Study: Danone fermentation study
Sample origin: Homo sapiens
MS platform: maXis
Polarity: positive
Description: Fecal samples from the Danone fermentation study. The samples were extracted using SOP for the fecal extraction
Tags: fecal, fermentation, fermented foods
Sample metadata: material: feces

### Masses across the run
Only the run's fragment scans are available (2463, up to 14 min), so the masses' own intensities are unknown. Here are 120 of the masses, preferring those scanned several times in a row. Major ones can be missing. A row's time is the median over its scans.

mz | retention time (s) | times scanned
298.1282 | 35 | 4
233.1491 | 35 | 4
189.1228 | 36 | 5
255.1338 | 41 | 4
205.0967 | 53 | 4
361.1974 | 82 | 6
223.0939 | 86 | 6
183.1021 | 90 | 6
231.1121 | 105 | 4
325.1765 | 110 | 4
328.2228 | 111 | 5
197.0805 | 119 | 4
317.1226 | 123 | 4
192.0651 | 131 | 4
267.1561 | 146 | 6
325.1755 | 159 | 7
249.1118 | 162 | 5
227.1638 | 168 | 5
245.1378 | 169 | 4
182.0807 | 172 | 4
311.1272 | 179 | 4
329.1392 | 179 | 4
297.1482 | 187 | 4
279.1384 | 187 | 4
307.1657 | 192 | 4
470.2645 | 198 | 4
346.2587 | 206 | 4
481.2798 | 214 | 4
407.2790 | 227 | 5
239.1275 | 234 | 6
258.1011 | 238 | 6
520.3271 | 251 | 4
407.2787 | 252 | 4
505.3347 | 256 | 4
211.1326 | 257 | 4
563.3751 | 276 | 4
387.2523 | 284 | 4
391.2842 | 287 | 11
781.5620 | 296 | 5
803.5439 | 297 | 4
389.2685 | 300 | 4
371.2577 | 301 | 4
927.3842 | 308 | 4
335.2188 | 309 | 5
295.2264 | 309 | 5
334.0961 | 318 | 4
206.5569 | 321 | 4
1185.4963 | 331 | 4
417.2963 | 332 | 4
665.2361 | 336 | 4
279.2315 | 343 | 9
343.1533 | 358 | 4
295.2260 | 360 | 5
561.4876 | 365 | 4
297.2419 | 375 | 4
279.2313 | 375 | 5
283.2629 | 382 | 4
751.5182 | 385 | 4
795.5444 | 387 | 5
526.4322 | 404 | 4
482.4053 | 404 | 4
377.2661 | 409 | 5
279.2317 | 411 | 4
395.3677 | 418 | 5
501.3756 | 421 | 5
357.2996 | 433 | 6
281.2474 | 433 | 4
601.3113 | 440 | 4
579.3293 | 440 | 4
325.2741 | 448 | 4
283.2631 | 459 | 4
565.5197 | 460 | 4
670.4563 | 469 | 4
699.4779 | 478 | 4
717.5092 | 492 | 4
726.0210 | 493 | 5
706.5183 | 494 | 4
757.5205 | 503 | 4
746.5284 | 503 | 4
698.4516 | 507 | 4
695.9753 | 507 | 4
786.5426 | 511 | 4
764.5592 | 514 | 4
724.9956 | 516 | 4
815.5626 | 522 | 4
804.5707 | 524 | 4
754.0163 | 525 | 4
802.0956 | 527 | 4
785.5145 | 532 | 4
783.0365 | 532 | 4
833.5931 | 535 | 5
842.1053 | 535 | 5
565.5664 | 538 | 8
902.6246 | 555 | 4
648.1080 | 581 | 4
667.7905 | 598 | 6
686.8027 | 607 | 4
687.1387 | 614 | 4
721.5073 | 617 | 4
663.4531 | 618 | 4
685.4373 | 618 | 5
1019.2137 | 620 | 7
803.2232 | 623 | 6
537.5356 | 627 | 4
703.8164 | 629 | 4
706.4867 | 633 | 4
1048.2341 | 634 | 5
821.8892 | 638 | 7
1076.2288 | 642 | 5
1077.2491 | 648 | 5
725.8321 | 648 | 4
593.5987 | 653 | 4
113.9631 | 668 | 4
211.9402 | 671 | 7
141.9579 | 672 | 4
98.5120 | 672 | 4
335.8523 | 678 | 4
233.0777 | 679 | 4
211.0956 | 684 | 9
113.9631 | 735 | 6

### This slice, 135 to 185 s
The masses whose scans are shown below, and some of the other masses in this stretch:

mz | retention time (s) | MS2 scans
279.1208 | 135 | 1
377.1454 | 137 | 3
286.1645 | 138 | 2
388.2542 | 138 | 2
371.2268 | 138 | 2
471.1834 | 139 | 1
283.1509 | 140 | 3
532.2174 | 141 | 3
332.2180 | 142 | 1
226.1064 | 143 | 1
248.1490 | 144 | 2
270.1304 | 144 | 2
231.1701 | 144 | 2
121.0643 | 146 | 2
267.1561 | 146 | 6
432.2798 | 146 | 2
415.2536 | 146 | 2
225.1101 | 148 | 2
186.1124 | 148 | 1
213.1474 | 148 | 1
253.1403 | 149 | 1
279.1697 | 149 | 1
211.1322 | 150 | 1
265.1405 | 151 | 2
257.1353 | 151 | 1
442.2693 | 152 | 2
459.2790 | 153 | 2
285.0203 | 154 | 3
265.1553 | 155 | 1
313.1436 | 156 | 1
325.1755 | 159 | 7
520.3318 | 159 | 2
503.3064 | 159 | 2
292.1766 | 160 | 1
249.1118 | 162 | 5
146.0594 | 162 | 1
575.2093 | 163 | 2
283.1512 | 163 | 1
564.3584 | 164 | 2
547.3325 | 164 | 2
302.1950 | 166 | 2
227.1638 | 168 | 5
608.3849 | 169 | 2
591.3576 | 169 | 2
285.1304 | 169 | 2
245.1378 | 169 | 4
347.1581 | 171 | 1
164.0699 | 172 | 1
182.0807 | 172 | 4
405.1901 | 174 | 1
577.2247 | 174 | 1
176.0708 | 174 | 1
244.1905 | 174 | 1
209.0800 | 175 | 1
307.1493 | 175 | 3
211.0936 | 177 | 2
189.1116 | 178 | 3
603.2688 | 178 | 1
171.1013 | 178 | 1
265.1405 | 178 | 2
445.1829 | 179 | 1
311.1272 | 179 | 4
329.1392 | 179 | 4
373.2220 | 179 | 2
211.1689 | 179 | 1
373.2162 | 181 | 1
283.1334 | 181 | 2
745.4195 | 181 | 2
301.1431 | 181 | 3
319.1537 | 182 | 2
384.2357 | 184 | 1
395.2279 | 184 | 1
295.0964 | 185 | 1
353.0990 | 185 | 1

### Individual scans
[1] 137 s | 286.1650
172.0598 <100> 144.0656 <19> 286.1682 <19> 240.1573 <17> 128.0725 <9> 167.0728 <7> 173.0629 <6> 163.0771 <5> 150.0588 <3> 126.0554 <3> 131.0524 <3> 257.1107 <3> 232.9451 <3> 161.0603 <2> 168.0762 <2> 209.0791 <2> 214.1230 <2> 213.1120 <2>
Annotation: C14H24NO5+; most likely C14H23NO5 as [M+H]+. No structure assigned. Confidence 0.92. Likely class: Carboxylic acids and derivatives.
Assigned peaks:
144.0656 C6H10NO3+
172.0598 C7H10NO4+

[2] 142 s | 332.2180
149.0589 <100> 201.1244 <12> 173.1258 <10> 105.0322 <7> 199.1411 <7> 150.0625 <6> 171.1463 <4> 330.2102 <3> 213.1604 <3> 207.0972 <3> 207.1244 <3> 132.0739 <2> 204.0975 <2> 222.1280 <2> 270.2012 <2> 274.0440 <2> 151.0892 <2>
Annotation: C15H30N3O5+; most likely C15H29N3O5 as [M+H]+. No structure assigned. A better scan would help confirm this. Confidence 0.91.
Assigned peaks:
149.0589 C9H9O2+
201.1244 C12H15N3+•
Ranked candidates for C15H29N3O5 [M+H]+:
Ser-Leu-Leu, CC(C)CC(NC(=O)C(CC(C)C)NC(=O)C(N)CO)C(=O)O (0.14)
Ser-Ile-Leu, CCC(C)C(NC(=O)C(N)CO)C(=O)NC(CC(C)C)C(=O)O (0.04)
Ser-Leu-Ile, CCC(C)C(NC(=O)C(CC(C)C)NC(=O)C(N)CO)C(=O)O (0.04)
Ser-Ile-Ile, CCC(C)C(NC(=O)C(NC(=O)C(N)CO)C(C)CC)C(=O)O (0.03)
something else (0.75)

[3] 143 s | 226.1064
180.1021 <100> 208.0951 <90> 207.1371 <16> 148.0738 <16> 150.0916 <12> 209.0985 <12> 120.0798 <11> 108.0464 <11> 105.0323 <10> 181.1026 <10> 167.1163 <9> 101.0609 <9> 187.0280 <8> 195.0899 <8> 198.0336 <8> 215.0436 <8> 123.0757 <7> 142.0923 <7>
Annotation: Tentative composition C11H16NO4+. Confidence 0.88.
Assigned peaks:
105.0323 C7H5O+
120.0798 C8H10N+
150.0916 C9H12NO+ loss of C2H4O3
180.1021 C10H14NO2+ loss of CH2O2
208.0951 C11H14NO3+ loss of H2O

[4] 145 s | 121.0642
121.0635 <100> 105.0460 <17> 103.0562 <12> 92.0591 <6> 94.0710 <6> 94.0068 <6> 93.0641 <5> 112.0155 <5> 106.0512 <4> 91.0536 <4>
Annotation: Tentative composition C8H9O+.

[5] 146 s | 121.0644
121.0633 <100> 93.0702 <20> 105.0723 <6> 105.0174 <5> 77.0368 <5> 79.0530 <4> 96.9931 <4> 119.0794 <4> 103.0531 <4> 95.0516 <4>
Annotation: The ion is C8H9O+. Confidence 0.99.
Assigned peaks:
79.0530 C6H7+ loss of C2H2O
93.0702 C7H9+ loss of CO
103.0531 C8H7+ loss of H2O
121.0633 precursor

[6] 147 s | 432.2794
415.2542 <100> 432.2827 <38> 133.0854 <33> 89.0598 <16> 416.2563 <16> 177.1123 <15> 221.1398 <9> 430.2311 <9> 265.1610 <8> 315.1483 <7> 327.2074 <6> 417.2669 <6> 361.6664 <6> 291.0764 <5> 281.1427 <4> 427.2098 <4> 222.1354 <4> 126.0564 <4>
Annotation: The ion is C18H42NO10+. Another ion of the same compound would help confirm this. Confidence 0.91.
Assigned peaks:
89.0598 C4H9O2+
133.0854 C6H13O3+
177.1123 C8H17O4+
415.2542 C18H39O10+ loss of NH3
432.2827 precursor

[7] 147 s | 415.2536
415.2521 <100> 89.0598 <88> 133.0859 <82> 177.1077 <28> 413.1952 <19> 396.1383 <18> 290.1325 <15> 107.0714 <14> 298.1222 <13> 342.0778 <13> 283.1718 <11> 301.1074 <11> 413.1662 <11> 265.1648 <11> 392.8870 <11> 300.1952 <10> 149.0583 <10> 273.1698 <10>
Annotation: Likely Nonaethylene glycol, OCCOCCOCCOCCOCCOCCOCCOCCOCCO (C18H38O10, [M+H]+).

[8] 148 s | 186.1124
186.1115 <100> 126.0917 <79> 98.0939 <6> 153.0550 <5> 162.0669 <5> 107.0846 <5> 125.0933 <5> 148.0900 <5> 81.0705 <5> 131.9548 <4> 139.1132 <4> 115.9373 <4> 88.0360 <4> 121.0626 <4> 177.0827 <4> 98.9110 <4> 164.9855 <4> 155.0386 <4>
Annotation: C9H16NO3+; most likely C9H15NO3 as [M+H]+. No structure assigned. Confidence 0.81.
Assigned peaks:
81.0705 C6H9+
107.0846 C8H11+ loss of CH5NO3
126.0917 C7H12NO+ loss of C2H4O2
186.1115 precursor

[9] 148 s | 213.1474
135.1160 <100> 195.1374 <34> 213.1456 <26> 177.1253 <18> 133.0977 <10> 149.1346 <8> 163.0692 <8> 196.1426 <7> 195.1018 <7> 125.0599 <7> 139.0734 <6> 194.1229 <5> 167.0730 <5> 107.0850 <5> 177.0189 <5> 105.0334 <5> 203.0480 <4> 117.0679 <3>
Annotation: C12H21O3+; most likely C12H20O3 as [M+H]+. No structure assigned. A better scan would help confirm this. Confidence 0.91.
Assigned peaks:
105.0334 C7H5O+
107.0850 C8H11+
125.0599 C7H9O2+ loss of C5H12O
135.1160 C10H15+ loss of C2H6O3
195.1374 C12H19O2+ loss of H2O
213.1456 precursor
Ranked candidates for C12H20O3 [M+H]+:
cucurbic acid, CCC=CCC1C(O)CCC1CC(=O)O (0.44)
CCC=CCC1CCC(O)C1CC(=O)O (0.04)
CCCCCC12OC(=O)CC1CCC2O (0.03)
something else (0.49)

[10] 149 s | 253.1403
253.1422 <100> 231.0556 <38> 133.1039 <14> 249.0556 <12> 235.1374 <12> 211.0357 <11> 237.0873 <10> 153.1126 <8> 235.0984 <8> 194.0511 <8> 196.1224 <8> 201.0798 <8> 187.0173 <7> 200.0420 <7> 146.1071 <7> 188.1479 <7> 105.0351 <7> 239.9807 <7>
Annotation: Fragments with one fitting formula: 153.1126 C7H13N4+.

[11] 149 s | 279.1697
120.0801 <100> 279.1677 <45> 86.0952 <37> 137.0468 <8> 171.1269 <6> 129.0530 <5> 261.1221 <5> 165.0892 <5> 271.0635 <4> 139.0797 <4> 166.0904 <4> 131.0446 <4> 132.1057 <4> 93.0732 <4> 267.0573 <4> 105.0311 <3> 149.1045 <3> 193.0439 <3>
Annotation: C15H23N2O3+; most likely C15H22N2O3 as [M+H]+. No structure assigned. Confidence 0.95. Likely class: Carboxylic acids and derivatives.
Assigned peaks:
86.0952 C5H12N+
120.0801 C8H10N+
279.1677 precursor

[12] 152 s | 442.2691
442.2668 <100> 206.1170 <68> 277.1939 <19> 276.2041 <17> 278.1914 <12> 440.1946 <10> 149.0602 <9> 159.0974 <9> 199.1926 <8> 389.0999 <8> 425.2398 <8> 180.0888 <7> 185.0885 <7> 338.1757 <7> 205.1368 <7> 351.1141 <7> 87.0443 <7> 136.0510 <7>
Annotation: Tentative composition C25H36N3O4+. Confidence 0.57.
Assigned peaks:
87.0443 C4H7O2+
136.0510 C6H6N3O+
149.0602 C9H9O2+
180.0888 C9H12N2O2+•
206.1170 C12H16NO2+
277.1939 C21H25+
338.1757 C21H24NO3+
442.2668 precursor

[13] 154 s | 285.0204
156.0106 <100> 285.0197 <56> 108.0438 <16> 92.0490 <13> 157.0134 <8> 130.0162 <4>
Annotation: Sulfachloropyridazine, Nc1ccc(S(=O)(=O)Nc2ccc(Cl)nn2)cc1; C10H9ClN4O2S, [M+H]+. No standard was run. Confidence 0.91. Likely class: Benzene and substituted derivatives.
Assigned peaks:
92.0490 C6H6N+ (piece *c1ccc(N)cc1)
108.0438 C6H6NO+
130.0162 C4H5ClN3+ (piece *Nc1ccc(Cl)nn1)
156.0106 C6H6NO2S+ (piece *S(=O)(=O)c1ccc(N)cc1)
285.0197 precursor
Ranked candidates for C10H9ClN4O2S [M+H]+:
Sulfachloropyridazine, Nc1ccc(S(=O)(=O)Nc2ccc(Cl)nn2)cc1 (0.91)
Sulfaclozine, Nc1ccc(S(=O)(=O)Nc2cncc(Cl)n2)cc1 (0.04)
something else (0.05)

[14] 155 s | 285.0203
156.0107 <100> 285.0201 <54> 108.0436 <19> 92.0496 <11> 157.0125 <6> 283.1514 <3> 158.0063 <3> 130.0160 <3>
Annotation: Sulfachloropyridazine, C10H9ClN4O2S, [M+H]+, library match (level 2). SMILES S(=O)(=O)(Nc1ccc(Cl)nn1)c1ccc(N)cc1 Ambiguous: Sulfaclozine (Nc1ccc(S(=O)(=O)Nc2cncc(Cl)n2)cc1) fits too. (Benzenoids > Benzene and substituted derivatives).
Assigned peaks:
92.0496 C6H6N+
108.0436 C6H6NO+
130.0160 C4H5ClN3+
156.0107 C6H6NO2S+
285.0201 precursor

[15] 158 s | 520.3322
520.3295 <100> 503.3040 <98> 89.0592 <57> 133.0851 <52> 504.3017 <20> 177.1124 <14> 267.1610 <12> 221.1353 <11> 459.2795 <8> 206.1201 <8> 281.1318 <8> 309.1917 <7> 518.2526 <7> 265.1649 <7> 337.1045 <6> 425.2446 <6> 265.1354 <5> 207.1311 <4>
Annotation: The ion is C22H50NO12+. Confidence 1.00. Likely class: Organooxygen compounds.
Assigned peaks:
89.0592 C4H9O2+
133.0851 C6H13O3+
177.1124 C8H17O4+
265.1649 C12H25O6+
267.1610 C18H21NO+•
459.2795 C20H43O11+ loss of C2H7NO
503.3040 C22H47O12+ loss of NH3
504.3017 C21H46NO12+ loss of CH4
520.3295 precursor

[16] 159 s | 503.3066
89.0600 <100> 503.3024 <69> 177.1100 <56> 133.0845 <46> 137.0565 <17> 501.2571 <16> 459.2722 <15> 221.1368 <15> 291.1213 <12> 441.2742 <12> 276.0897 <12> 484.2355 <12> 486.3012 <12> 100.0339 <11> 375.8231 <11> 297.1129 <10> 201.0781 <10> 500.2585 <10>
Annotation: Likely undecaethylene glycol, OCCOCCOCCOCCOCCOCCOCCOCCOCCOCCOCCO (C22H46O12, [M+H]+).

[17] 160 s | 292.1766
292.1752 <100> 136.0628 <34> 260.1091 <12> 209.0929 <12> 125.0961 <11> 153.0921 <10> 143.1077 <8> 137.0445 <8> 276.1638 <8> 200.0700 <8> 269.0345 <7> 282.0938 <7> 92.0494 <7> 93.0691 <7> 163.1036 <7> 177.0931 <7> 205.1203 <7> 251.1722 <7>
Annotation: Fragments with one fitting formula: 125.0961 C8H13O+, 93.0691 C7H9+, 92.0494 C6H6N+.

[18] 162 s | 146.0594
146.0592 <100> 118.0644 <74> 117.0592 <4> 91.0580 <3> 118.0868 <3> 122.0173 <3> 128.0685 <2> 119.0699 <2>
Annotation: The ion is C9H8NO+. Confidence 0.96. Likely class: Indoles and derivatives. A better scan would help confirm this.
Assigned peaks:
118.0644 C8H8N+ loss of CO
146.0592 precursor

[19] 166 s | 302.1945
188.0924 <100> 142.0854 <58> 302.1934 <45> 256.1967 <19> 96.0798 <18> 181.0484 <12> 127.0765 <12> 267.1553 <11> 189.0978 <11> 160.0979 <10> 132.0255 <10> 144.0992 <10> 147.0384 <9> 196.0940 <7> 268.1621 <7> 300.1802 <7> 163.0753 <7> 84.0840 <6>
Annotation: Tentative composition C15H28NO5+. A better scan would help confirm this.

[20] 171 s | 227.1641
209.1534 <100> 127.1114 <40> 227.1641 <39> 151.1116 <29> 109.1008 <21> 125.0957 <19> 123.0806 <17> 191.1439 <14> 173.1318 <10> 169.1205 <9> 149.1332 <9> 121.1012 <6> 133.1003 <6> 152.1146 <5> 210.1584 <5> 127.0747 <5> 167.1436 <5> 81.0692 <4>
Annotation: C13H23O3+; most likely C13H22O3 as [M+H]+. No structure assigned. Confidence 0.89.
Assigned peaks:
81.0692 C6H9+
109.1008 C8H13+
121.1012 C9H13+
123.0806 C8H11O+
125.0957 C8H13O+
127.0747 C7H11O2+
127.1114 C8H15O+
133.1003 C10H13+
151.1116 C10H15O+ loss of C3H8O2
173.1318 C13H17+ loss of 3 H2O
209.1534 C13H21O2+ loss of H2O
227.1641 precursor
Ranked candidates for C13H22O3 [M+H]+:
6,6-dimethyl-2,5,10-undecanetrione, CC(=O)CCCC(C)(C)C(=O)CCC(C)=O (0.19)
something else (0.81)

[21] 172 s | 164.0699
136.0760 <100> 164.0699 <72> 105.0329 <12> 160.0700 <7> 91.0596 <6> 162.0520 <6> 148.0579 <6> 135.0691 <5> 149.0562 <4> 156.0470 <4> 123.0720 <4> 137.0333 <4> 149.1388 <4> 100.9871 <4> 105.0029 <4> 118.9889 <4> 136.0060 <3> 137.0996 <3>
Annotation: C9H10NO2+; most likely C9H9NO2 as [M+H]+. No structure assigned. Confidence 0.71.
Assigned peaks:
105.0329 C7H5O+ loss of C2H5NO
136.0760 C8H10NO+ loss of CO
164.0699 precursor
Ranked candidates for C9H9NO2 [M+H]+:
2-methyl-2,3-dihydrofuro[3,2-b]pyridine-6-carbaldehyde, CC1Cc2ncc(C=O)cc2O1 (0.10)
7-amino-2,3-dihydro-1-benzofuran-4-carbaldehyde, Nc1ccc(C=O)c2c1OCC2 (0.09)
1-methyl-4,5-dihydroindole-2,3-dione, CN1C(=O)C(=O)C2=C1C=CCC2 (0.07)
5-hydroxy-2,3-dihydroindole-1-carbaldehyde, O=CN1CCc2cc(O)ccc21 (0.04)
something else (0.70)

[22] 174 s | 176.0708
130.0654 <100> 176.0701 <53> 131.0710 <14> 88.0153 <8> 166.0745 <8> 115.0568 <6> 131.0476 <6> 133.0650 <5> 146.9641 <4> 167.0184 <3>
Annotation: C10H10NO2+; most likely C10H9NO2 as [M+H]+. No structure assigned. Confidence 0.99.
Assigned peaks:
130.0654 C9H8N+ loss of CH2O2
133.0650 C9H9O+ loss of HNCO
176.0701 precursor
Ranked candidates for C10H9NO2 [M+H]+:
Indole-3-acetic acid, O=C(O)Cc1c[nH]c2ccccc12 (0.33)
something else (0.67)

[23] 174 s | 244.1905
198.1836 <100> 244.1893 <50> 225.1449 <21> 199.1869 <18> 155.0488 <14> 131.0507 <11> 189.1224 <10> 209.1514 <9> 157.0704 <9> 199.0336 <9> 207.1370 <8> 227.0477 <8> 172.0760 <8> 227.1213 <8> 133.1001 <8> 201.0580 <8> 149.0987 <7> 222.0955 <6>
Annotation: The ion is C13H26NO3+. Confidence 0.99. Likely class: Carboxylic acids and derivatives.
Assigned peaks:
133.1001 C10H13+
198.1836 C12H24NO+ loss of CH2O2
244.1893 precursor

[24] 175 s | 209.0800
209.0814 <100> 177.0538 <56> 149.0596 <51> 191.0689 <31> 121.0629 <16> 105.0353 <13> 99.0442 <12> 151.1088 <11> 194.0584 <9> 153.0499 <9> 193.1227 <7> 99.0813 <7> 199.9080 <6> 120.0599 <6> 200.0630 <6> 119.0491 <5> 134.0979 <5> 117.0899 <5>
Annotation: The ion is C11H13O4+. Confidence 0.99.
Assigned peaks:
99.0442 C5H7O2+
119.0491 C8H7O+ loss of C3H6O3
149.0596 C9H9O2+ loss of C2H4O2
177.0538 C10H9O3+ loss of CH4O
191.0689 C11H11O3+ loss of H2O
209.0814 precursor
Ranked candidates for C11H12O4 [M+H]+:
COC(=O)C1=COC2OCC3=CCC1C32 (0.05)
COC(=O)C1=CC2OC1(C)C1(CC1)C2=O (0.04)
Sinapaldehyde, COc1cc(C=CC=O)cc(OC)c1O (0.04)
something else (0.87)

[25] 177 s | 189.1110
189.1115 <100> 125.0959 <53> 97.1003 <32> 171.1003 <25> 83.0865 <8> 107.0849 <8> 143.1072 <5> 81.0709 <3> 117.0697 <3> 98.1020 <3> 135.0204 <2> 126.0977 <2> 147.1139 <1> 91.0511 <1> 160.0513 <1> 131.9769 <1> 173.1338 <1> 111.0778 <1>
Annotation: Azelaic acid, C9H16O4, [M+H]+, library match (level 2). SMILES O=C(O)CCCCCCCC(=O)O In shorthand, FA 9:1;O2. Compound class: Lipids and lipid-like molecules > Fatty Acyls.
Assigned peaks:
97.1003 C7H13+ loss of C2H4O4
107.0849 C8H11+
125.0959 C8H13O+ loss of CH2O2 + H2O
171.1003 C9H15O3+ loss of H2O
189.1115 precursor

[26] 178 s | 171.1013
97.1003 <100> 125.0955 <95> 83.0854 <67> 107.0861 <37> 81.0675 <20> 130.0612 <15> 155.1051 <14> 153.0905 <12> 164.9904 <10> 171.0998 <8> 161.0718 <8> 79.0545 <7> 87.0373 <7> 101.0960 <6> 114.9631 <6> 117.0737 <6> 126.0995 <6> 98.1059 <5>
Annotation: Comes out with scan 25, and together they fit one molecule, C9H16O4, as [M+H]+ there and [M+H-H2O]+ here. That would make the ion C9H15O3+.
Assigned peaks:
79.0545 C6H7+ loss of C3H8O3
83.0854 C6H11+ loss of C3H4O3
97.1003 C7H13+ loss of C2H2O3
101.0960 C6H13O+ loss of C3H2O2
107.0861 C8H11+ loss of CH2O2 + H2O
125.0955 C8H13O+ loss of CH2O2
153.0905 C9H13O2+ loss of H2O
171.0998 precursor
Ranked candidates for C9H14O3 [M+H]+:
3-butyl-3-methyloxolane-2,5-dione, CCCCC1(C)CC(=O)OC1=O (0.06)
4-butyloxane-2,6-dione, CCCCC1CC(=O)OC(=O)C1 (0.04)
something else (0.90)

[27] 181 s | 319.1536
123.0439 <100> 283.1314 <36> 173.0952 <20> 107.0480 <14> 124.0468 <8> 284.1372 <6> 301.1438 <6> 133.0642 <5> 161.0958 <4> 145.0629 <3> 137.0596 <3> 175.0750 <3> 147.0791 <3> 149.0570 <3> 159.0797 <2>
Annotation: Tentatively 4-Hydroxyenterodiol, OCC(Cc1cccc(O)c1)C(CO)Cc1ccc(O)c(O)c1 or a related isomer (C18H22O5, [M+H]+). Confidence 0.50. Likely class: Dibenzylbutane lignans.
Assigned peaks:
107.0480 C7H7O+
123.0439 C7H7O2+
133.0642 C9H9O+
173.0952 C12H13O+
283.1314 C18H19O3+ loss of 2 H2O
301.1438 C18H21O4+ loss of H2O

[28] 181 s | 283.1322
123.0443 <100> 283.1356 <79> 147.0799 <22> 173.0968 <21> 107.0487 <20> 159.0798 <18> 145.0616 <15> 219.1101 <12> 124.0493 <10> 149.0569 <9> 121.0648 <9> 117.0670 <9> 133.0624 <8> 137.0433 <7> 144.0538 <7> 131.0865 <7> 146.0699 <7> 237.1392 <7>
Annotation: Comes out with scan 27, and the two masses fit one molecule, C18H22O5, as [M+H]+ there and [M+H-2H2O]+ here. Without that clue: Fragments with one fitting formula: 123.0443 C7H7O2+, 121.0648 C8H9O+.

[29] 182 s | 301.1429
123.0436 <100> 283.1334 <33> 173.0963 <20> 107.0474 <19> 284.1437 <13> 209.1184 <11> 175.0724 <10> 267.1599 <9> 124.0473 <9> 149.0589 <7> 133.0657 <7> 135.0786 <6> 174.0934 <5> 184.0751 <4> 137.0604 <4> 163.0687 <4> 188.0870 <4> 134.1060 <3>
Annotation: Elutes with scan 27, and the two masses fit one molecule, C18H22O5, as [M+H]+ there and [M+H-H2O]+ here. The ion is then C18H21O4+.
Assigned peaks:
123.0436 C7H7O2+
149.0589 C9H9O2+
173.0963 C12H13O+
283.1334 C18H19O3+ loss of H2O

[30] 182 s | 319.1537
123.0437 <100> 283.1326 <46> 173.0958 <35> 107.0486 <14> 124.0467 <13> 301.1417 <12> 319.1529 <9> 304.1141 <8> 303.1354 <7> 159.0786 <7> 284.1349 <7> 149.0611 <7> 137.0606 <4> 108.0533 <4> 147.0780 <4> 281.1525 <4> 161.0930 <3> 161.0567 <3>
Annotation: The ion is C18H23O5+. Another ion of the same compound would help confirm this. Confidence 0.91.
Assigned peaks:
107.0486 C7H7O+
123.0437 C7H7O2+
173.0958 C12H13O+
283.1326 C18H19O3+ loss of 2 H2O
301.1417 C18H21O4+ loss of H2O
319.1529 precursor

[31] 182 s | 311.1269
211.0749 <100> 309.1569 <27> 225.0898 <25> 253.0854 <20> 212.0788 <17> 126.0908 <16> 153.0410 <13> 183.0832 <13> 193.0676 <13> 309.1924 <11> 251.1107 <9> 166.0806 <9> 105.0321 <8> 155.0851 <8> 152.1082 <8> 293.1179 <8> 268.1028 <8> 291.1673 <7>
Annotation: The ion is C19H19O4+. Confidence 0.97.
Assigned peaks:
155.0851 C12H11+
211.0749 C14H11O2+
225.0898 C15H13O2+ loss of C4H6O2
253.0854 C16H13O3+ loss of C3H6O

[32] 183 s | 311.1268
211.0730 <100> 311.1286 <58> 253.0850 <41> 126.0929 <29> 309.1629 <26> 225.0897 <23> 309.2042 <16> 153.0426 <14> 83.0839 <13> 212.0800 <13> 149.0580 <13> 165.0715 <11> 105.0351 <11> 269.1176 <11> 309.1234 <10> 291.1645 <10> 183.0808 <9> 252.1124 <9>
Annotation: The ion is C19H19O4+. A better scan would help confirm this. Much of the strong signal is not assigned to this ion.

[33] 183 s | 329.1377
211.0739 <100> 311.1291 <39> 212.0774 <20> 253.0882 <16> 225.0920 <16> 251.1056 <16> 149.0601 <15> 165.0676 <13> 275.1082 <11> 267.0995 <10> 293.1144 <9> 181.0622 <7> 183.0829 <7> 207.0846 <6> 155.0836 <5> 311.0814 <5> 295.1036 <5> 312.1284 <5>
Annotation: The ion is C19H21O5+. Another ion of the same compound would help confirm this. Confidence 0.96.
Assigned peaks:
149.0601 C9H9O2+
211.0739 C14H11O2+
251.1056 C17H15O2+ loss of C2H6O3
267.0995 C17H15O3+ loss of C2H6O2

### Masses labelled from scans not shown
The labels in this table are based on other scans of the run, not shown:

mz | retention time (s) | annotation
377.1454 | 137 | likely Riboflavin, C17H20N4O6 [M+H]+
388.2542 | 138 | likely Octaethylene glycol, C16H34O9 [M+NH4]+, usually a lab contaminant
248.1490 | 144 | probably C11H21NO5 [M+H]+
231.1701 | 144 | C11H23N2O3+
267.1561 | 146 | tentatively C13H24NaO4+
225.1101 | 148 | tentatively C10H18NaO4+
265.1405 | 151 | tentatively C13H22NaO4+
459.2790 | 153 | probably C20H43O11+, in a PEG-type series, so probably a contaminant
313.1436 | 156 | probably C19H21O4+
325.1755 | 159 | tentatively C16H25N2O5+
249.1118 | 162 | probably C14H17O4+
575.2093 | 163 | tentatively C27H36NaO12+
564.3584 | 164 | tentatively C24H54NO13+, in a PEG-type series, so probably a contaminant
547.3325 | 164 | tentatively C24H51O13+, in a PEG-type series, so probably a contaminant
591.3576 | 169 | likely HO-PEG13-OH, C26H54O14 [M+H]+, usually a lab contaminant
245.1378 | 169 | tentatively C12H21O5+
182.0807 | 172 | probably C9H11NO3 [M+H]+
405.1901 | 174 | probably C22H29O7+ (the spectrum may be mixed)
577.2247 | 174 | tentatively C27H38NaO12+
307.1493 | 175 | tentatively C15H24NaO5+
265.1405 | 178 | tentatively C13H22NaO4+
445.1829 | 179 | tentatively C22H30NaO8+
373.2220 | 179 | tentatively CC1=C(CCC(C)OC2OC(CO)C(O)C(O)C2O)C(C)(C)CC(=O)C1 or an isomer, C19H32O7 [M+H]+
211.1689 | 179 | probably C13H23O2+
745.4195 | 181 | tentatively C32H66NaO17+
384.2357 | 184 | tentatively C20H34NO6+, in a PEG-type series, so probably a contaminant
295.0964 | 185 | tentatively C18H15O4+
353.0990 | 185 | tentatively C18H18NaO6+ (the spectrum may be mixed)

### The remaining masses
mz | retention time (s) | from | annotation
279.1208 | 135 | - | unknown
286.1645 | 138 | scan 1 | probably C14H23NO5 [M+H]+
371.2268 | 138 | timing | probably [M+H]+ of the molecule that gives 388.2542 (likely Octaethylene glycol), usually a lab contaminant
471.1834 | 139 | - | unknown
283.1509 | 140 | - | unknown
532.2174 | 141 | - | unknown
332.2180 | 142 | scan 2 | probably C15H29N3O5 [M+H]+
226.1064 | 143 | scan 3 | tentatively C11H16NO4+
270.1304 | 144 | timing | probably [M+Na]+ of the molecule that gives 248.1490 (C11H21NO5)
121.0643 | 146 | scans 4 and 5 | tentatively C8H9O+
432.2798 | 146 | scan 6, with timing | probably [M+NH4]+ of the molecule that gives 415.2536 (likely Nonaethylene glycol), usually a lab contaminant
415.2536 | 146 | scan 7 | likely Nonaethylene glycol, C18H38O10 [M+H]+, usually a lab contaminant
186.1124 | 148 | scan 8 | probably C9H15NO3 [M+H]+
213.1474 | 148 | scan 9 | probably C12H20O3 [M+H]+
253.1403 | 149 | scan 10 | unknown
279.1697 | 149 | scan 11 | probably C15H22N2O3 [M+H]+
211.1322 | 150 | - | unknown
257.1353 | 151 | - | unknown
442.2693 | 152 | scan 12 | tentatively C25H36N3O4+
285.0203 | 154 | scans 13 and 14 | Sulfachloropyridazine, C10H9ClN4O2S [M+H]+, often an added standard
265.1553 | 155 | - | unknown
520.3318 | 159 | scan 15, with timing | probably [M+NH4]+ of the molecule that gives 503.3064 (likely undecaethylene glycol), usually a lab contaminant
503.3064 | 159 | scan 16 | likely undecaethylene glycol, C22H46O12 [M+H]+, usually a lab contaminant
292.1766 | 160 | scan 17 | unknown
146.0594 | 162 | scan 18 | probably C9H8NO+
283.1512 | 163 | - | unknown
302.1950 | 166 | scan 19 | tentatively C15H28NO5+
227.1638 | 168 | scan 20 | probably C13H22O3 [M+H]+
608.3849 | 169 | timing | probably [M+NH4]+ of the molecule that gives 591.3576 (likely HO-PEG13-OH), usually a lab contaminant
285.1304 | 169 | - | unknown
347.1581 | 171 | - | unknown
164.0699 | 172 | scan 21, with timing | probably [M+H-H2O]+ of the molecule that gives 182.0807 (C9H11NO3)
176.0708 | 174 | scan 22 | probably C10H9NO2 [M+H]+
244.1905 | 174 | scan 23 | C13H26NO3+
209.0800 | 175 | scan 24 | C11H13O4+
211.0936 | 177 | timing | probably [M+Na]+ of the molecule that gives 189.1116 (putatively Azelaic acid)
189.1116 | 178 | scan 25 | putatively Azelaic acid, C9H16O4 [M+H]+
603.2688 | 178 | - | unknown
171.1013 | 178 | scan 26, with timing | probably [M+H-H2O]+ of the molecule that gives 189.1116 (putatively Azelaic acid)
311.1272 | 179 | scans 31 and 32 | C19H19O4+
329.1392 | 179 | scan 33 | probably C19H21O5+
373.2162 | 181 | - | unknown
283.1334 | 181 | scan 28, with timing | probably [M+H-2H2O]+ of the molecule that gives 319.1537 (tentatively 4-Hydroxyenterodiol or an isomer)
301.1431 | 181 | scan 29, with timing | probably [M+H-H2O]+ of the molecule that gives 319.1537 (tentatively 4-Hydroxyenterodiol or an isomer)
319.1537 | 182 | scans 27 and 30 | tentatively 4-Hydroxyenterodiol or an isomer, C18H22O5 [M+H]+
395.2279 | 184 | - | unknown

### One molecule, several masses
- At 138 s, 2 masses probably come from one molecule, likely Octaethylene glycol (C16H34O9), usually a lab contaminant: 388.2542 [M+NH4]+ and 371.2268 [M+H]+.
- At 144 s, 2 masses probably come from one molecule, C11H21NO5: 248.1490 [M+H]+ and 270.1304 [M+Na]+.
- At 146 s, 2 masses probably come from one molecule, likely Nonaethylene glycol (C18H38O10), usually a lab contaminant: 415.2536 [M+H]+ and 432.2798 [M+NH4]+.
- At 159 s, 2 masses probably come from one molecule, likely undecaethylene glycol (C22H46O12), usually a lab contaminant: 503.3064 [M+H]+ and 520.3318 [M+NH4]+.
- At 169 s, 2 masses probably come from one molecule, likely HO-PEG13-OH (C26H54O14), usually a lab contaminant: 591.3576 [M+H]+ and 608.3849 [M+NH4]+.
- At 172 s, 2 masses probably come from one molecule, C9H11NO3: 182.0807 [M+H]+ and 164.0699 [M+H-H2O]+.
- At 178 s, 3 masses probably come from one molecule, putatively Azelaic acid (C9H16O4): 189.1116 [M+H]+, 211.0936 [M+Na]+ and 171.1013 [M+H-H2O]+.
- At 182 s, 3 masses probably come from one molecule, tentatively 4-Hydroxyenterodiol or an isomer (C18H22O5): 319.1537 [M+H]+, 301.1431 [M+H-H2O]+ and 283.1334 [M+H-2H2O]+.